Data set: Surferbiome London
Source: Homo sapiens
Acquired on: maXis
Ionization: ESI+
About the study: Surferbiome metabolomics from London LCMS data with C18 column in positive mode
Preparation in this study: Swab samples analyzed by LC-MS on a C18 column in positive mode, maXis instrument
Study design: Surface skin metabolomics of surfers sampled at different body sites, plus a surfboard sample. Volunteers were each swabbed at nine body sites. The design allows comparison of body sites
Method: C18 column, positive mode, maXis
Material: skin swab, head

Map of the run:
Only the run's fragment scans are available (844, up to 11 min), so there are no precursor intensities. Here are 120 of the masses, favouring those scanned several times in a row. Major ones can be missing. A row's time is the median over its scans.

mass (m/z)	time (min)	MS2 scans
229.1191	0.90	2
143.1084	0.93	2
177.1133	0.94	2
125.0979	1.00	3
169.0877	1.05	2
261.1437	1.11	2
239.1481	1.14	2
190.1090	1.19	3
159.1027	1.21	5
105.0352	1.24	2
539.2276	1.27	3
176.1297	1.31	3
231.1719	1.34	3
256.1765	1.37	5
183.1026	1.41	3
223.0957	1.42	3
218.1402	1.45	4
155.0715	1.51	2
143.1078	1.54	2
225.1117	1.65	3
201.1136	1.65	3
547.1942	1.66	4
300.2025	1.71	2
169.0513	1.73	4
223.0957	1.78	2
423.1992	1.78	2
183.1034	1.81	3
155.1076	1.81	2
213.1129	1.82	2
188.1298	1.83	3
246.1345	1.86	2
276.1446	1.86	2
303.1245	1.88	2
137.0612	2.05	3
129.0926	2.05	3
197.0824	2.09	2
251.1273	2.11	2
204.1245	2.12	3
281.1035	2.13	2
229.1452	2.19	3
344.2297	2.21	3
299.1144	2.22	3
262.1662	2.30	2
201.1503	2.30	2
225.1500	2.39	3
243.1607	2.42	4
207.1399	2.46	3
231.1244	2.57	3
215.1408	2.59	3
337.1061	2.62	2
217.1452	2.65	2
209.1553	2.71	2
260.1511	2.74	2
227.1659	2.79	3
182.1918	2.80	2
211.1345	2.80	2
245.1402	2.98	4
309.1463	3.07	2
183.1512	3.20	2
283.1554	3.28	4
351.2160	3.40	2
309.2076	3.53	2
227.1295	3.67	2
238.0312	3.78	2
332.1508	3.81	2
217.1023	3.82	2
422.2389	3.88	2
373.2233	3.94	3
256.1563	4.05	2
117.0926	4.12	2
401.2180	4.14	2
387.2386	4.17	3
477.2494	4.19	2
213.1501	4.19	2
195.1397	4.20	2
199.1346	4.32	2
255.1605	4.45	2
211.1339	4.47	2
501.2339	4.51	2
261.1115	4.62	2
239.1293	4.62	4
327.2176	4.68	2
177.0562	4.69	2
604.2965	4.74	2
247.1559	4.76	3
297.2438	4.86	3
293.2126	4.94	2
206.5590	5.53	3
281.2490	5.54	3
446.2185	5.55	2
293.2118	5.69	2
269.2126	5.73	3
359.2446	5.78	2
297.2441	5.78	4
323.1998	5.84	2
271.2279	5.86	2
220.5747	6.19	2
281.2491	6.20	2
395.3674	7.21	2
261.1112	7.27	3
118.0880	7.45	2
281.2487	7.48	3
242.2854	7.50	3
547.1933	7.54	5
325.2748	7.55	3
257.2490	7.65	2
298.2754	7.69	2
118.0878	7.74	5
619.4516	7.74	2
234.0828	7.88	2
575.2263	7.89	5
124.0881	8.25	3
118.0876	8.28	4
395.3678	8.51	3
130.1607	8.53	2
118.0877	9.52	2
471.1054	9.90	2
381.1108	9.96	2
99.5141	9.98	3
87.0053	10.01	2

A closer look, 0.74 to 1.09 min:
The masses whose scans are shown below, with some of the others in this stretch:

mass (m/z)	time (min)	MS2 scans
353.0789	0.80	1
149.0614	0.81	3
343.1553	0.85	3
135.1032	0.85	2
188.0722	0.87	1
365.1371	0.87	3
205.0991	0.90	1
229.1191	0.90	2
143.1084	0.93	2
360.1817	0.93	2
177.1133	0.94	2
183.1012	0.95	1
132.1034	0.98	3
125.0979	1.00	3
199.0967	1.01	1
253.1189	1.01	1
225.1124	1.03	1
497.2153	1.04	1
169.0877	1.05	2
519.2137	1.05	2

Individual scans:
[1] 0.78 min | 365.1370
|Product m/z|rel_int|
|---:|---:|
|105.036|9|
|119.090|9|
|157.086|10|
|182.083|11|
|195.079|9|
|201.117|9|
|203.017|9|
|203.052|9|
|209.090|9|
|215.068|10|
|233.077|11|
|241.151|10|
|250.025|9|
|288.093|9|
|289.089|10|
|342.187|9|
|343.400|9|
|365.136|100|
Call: Tentative composition C20H22NaO5+. Another ion of the same compound would help confirm this.

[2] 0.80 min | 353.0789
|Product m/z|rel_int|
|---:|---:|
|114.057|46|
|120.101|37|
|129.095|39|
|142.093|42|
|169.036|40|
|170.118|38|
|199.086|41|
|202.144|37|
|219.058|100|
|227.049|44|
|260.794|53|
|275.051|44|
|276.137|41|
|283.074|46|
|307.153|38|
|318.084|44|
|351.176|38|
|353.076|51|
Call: By mass alone: 120.101 C5H14NO2+.

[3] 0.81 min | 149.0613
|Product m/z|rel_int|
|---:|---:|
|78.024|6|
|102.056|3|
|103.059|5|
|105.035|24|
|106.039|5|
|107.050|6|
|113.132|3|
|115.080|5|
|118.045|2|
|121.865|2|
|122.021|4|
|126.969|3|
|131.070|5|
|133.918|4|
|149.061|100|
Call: Precursor loses C2H2O to 107.050.

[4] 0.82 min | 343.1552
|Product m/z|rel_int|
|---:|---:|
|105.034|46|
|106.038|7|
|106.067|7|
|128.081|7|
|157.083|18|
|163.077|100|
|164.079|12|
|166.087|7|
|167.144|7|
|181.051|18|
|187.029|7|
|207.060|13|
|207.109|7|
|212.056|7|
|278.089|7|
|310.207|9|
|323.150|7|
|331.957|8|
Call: Composition C20H23O5+; not identified further.

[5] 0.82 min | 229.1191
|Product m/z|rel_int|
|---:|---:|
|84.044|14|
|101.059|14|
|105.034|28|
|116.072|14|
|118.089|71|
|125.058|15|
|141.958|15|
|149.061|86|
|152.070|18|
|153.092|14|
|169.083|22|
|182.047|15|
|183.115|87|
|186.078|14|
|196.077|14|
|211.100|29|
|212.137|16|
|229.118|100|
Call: Tentative composition C10H17N2O4+. The call may need more than this one scan.

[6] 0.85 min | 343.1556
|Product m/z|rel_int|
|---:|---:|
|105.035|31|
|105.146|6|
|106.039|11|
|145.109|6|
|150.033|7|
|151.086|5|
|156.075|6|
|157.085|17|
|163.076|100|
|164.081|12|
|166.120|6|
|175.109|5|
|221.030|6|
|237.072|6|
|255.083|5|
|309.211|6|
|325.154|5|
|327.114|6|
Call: Tentative composition C20H23O5+.

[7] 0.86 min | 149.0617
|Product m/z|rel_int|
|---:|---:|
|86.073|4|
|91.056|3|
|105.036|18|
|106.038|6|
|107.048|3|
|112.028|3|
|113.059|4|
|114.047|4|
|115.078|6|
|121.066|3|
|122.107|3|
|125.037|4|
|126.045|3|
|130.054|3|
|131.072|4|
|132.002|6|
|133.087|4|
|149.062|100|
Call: Precursor loses CO to 121.066.

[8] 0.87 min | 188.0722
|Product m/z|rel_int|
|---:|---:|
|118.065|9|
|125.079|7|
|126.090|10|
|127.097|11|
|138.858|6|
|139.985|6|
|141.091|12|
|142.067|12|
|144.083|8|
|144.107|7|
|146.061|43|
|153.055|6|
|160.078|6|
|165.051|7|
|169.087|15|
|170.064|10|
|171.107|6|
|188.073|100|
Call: Precursor loses C2H2O to 146.061, CH2O2 to 142.067. By mass alone: 127.097 C5H11N4+, 118.065 C8H8N+.

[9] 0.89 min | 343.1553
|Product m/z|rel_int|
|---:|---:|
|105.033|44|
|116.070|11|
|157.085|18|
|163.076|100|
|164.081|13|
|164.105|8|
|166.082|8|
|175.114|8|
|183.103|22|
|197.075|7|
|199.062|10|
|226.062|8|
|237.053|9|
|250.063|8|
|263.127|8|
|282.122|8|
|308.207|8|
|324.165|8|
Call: [M+H]+ of C20H22O5; probably Di(propylene glycol) dibenzoate, CC(COCC(C)OC(=O)c1ccccc1)OC(=O)c1ccccc1 or a near isomer. Likely class: Benzene and substituted derivatives.
Annotated peaks:
- 105.033 C7H5O+
- 157.085 C8H13O3+ (C12H10O2 lost)
- 163.076 C10H11O2+ (C10H12O3 lost)
- 263.127 C15H19O4+ (C5H4O lost)
Structure candidates for C20H22O5 [M+H]+, most likely first:
- Di(propylene glycol) dibenzoate, CC(COCC(C)OC(=O)c1ccccc1)OC(=O)c1ccccc1: 43%
- 2-(2-benzoyloxypropoxy)propyl benzoate, CC(COC(=O)c1ccccc1)OCC(C)OC(=O)c1ccccc1: 7%
- 3-(3-benzoyloxypropoxy)propyl benzoate, O=C(OCCCOCCCOC(=O)c1ccccc1)c1ccccc1: 6%
- not listed: 44%

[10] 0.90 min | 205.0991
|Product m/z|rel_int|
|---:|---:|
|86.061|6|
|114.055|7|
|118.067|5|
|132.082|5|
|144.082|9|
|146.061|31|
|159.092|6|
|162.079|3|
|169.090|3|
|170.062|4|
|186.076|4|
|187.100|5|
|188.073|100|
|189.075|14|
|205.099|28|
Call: Precursor loses NH3 to 188.073. By mass alone: 114.055 C5H8NO2+.

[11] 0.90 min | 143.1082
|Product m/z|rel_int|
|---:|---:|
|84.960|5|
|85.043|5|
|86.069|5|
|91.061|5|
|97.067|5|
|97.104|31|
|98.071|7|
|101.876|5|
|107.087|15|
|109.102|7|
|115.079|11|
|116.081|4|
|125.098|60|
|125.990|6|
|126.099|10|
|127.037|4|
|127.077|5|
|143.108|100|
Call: Precursor loses H2O to 125.098, 2 H2O to 107.087.

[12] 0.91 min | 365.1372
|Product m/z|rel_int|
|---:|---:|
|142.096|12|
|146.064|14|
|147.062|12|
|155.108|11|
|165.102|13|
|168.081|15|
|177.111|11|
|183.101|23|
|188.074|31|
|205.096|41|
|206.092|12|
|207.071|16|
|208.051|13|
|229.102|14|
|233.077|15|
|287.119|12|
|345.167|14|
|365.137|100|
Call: Tentative composition C20H22NaO5+. Another ion of the same compound would help confirm this. Much of the strong signal is not assigned to this ion.

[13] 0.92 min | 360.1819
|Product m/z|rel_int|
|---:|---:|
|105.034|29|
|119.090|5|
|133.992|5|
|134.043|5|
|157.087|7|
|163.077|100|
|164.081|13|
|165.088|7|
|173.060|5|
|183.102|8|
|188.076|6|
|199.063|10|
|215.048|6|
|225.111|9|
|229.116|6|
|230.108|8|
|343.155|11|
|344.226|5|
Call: Composition C20H26NO5+; not identified further.

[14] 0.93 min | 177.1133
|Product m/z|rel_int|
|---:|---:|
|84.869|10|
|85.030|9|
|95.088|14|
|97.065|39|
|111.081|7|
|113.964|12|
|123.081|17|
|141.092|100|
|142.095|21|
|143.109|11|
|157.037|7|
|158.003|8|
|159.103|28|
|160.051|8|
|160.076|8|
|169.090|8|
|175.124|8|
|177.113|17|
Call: Tentative composition C8H17O4+. This scan alone may not settle the call.

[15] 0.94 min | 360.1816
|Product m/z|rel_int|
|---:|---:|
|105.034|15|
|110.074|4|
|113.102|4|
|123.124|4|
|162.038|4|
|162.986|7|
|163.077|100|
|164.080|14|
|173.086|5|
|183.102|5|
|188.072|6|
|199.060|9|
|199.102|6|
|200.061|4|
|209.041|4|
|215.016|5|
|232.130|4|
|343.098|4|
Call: Tentative composition C20H26NO5+.

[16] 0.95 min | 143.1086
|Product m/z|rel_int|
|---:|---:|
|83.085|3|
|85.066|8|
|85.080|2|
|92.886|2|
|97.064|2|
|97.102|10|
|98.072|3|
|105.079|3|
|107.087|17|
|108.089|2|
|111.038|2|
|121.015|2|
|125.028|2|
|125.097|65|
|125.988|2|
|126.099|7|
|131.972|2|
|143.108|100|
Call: Precursor loses H2O to 125.097, 2 H2O to 107.087, CH2O2 to 97.102.

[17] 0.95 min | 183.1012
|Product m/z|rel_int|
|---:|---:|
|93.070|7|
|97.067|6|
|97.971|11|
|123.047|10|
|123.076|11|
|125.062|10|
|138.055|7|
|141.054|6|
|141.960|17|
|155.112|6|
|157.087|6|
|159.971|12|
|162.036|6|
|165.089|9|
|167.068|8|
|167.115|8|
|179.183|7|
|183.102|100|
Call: Tentative composition C10H15O3+.

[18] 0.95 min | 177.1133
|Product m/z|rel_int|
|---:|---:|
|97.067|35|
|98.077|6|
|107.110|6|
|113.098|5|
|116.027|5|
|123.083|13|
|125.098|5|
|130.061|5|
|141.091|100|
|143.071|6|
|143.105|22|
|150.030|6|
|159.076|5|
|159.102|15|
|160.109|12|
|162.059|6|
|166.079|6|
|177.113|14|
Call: Likely formula C8H16O4 ([M+H]+, ion C8H17O4+). This scan alone may not settle the call.
Annotated peaks:
- 141.091 C8H13O2+ (2 H2O lost)
- 159.102 C8H15O3+ (H2O lost)
- 177.113 C8H17O4+ precursor

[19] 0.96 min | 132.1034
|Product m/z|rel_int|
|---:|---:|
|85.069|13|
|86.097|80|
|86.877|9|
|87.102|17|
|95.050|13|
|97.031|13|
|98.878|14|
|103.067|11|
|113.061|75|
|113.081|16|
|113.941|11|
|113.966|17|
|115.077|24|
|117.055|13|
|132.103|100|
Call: Precursor loses NH3 to 115.077, CH2O2 to 86.097.

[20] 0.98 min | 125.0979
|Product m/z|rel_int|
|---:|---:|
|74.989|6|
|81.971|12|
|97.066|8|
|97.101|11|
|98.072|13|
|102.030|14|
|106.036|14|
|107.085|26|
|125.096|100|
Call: Precursor loses CO to 97.101, C2H4 to 97.066. By mass alone: 97.101 C7H13+.

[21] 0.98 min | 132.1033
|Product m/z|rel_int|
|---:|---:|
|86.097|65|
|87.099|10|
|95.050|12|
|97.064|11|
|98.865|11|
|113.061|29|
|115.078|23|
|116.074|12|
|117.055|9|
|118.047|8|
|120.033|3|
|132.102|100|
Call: Precursor loses CH2O2 to 86.097. By mass alone: 86.097 C5H12N+.

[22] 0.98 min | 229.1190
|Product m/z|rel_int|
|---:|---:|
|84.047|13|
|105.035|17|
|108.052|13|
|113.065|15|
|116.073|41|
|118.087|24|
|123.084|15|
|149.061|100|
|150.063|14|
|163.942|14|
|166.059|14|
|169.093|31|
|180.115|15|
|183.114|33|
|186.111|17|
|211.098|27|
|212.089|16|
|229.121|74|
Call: Precursor loses HNCO to 186.111.

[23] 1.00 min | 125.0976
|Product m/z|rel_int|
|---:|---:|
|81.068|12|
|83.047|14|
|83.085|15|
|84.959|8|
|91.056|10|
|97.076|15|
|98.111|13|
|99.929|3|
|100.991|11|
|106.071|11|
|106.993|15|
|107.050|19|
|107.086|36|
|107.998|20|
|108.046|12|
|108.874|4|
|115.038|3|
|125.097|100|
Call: Precursor loses H2O to 107.086, C2H2O to 83.085. By mass alone: 83.085 C6H11+.

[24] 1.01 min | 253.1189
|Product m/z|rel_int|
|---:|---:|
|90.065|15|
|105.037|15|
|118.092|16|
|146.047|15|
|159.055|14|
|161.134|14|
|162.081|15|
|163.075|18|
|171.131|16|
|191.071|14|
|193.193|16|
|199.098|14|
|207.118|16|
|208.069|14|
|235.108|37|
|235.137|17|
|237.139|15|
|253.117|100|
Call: Tentative composition C12H17N2O4+. Much of the strong signal is not assigned to this ion.

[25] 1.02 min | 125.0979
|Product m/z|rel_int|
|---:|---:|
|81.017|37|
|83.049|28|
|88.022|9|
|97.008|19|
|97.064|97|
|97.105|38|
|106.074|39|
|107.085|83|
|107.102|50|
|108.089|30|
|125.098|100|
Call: Precursor loses C3H6 to 83.049. By mass alone: 83.049 C5H7O+.

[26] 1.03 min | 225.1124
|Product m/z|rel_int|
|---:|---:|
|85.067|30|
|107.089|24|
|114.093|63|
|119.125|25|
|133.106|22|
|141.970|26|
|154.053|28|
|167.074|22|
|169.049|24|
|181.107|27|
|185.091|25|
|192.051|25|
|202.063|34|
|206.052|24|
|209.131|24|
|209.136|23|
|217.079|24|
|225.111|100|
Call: Tentative composition C12H17O4+. The call may need more than this one scan. Much of the strong signal is not assigned to this ion.

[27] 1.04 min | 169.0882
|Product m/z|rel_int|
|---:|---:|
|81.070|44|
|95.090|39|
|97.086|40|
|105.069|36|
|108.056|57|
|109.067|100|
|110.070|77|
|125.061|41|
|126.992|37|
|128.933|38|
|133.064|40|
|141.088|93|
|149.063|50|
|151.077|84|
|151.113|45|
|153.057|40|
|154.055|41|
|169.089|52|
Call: Precursor loses H2O to 151.077, C2H4O2 to 109.067. By mass alone: 81.070 C6H9+.

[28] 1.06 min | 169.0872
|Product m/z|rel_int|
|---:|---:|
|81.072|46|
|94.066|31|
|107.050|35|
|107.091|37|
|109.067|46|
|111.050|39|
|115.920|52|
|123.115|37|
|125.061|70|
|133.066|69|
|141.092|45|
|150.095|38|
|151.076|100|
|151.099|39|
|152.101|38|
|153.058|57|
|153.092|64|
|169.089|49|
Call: Composition C9H13O3+; not identified further. This scan alone may not settle the call. Much of the strong signal is not assigned to this ion.

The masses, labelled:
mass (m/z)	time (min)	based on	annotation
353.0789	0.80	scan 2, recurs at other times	no label (perhaps background, or a peak's tail)
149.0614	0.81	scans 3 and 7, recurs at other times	no label (perhaps background, or a peak's tail)
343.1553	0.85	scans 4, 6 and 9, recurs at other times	likely Di(propylene glycol) dibenzoate or an isomer, C20H22O5 [M+H]+, usually a lab contaminant (perhaps background, or a peak's tail)
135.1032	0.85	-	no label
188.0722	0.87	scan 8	no label
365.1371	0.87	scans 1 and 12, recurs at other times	tentatively C20H22NaO5+ (perhaps background, or a peak's tail)
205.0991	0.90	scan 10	no label
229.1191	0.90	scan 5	tentatively C10H17N2O4+
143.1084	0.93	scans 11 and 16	no label
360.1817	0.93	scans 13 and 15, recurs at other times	probably C20H26NO5+ (perhaps background, or a peak's tail)
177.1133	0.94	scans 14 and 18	probably C8H16O4 [M+H]+
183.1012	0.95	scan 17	tentatively C10H15O3+
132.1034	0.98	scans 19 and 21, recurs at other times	no label (perhaps background, or a peak's tail)
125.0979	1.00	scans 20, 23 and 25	no label
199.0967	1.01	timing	probably [M+Na]+ of the molecule that gives 177.1133 (C8H16O4)
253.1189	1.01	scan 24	tentatively C12H17N2O4+ (the spectrum may be mixed)
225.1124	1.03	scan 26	tentatively C12H17O4+ (the spectrum may be mixed)
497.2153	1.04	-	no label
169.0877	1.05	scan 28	probably C9H13O3+ (the spectrum may be mixed)
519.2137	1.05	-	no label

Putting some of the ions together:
- At 0.94 min, 2 masses probably come from one molecule, C8H16O4: 177.1133 [M+H]+ and 199.0967 [M+Na]+.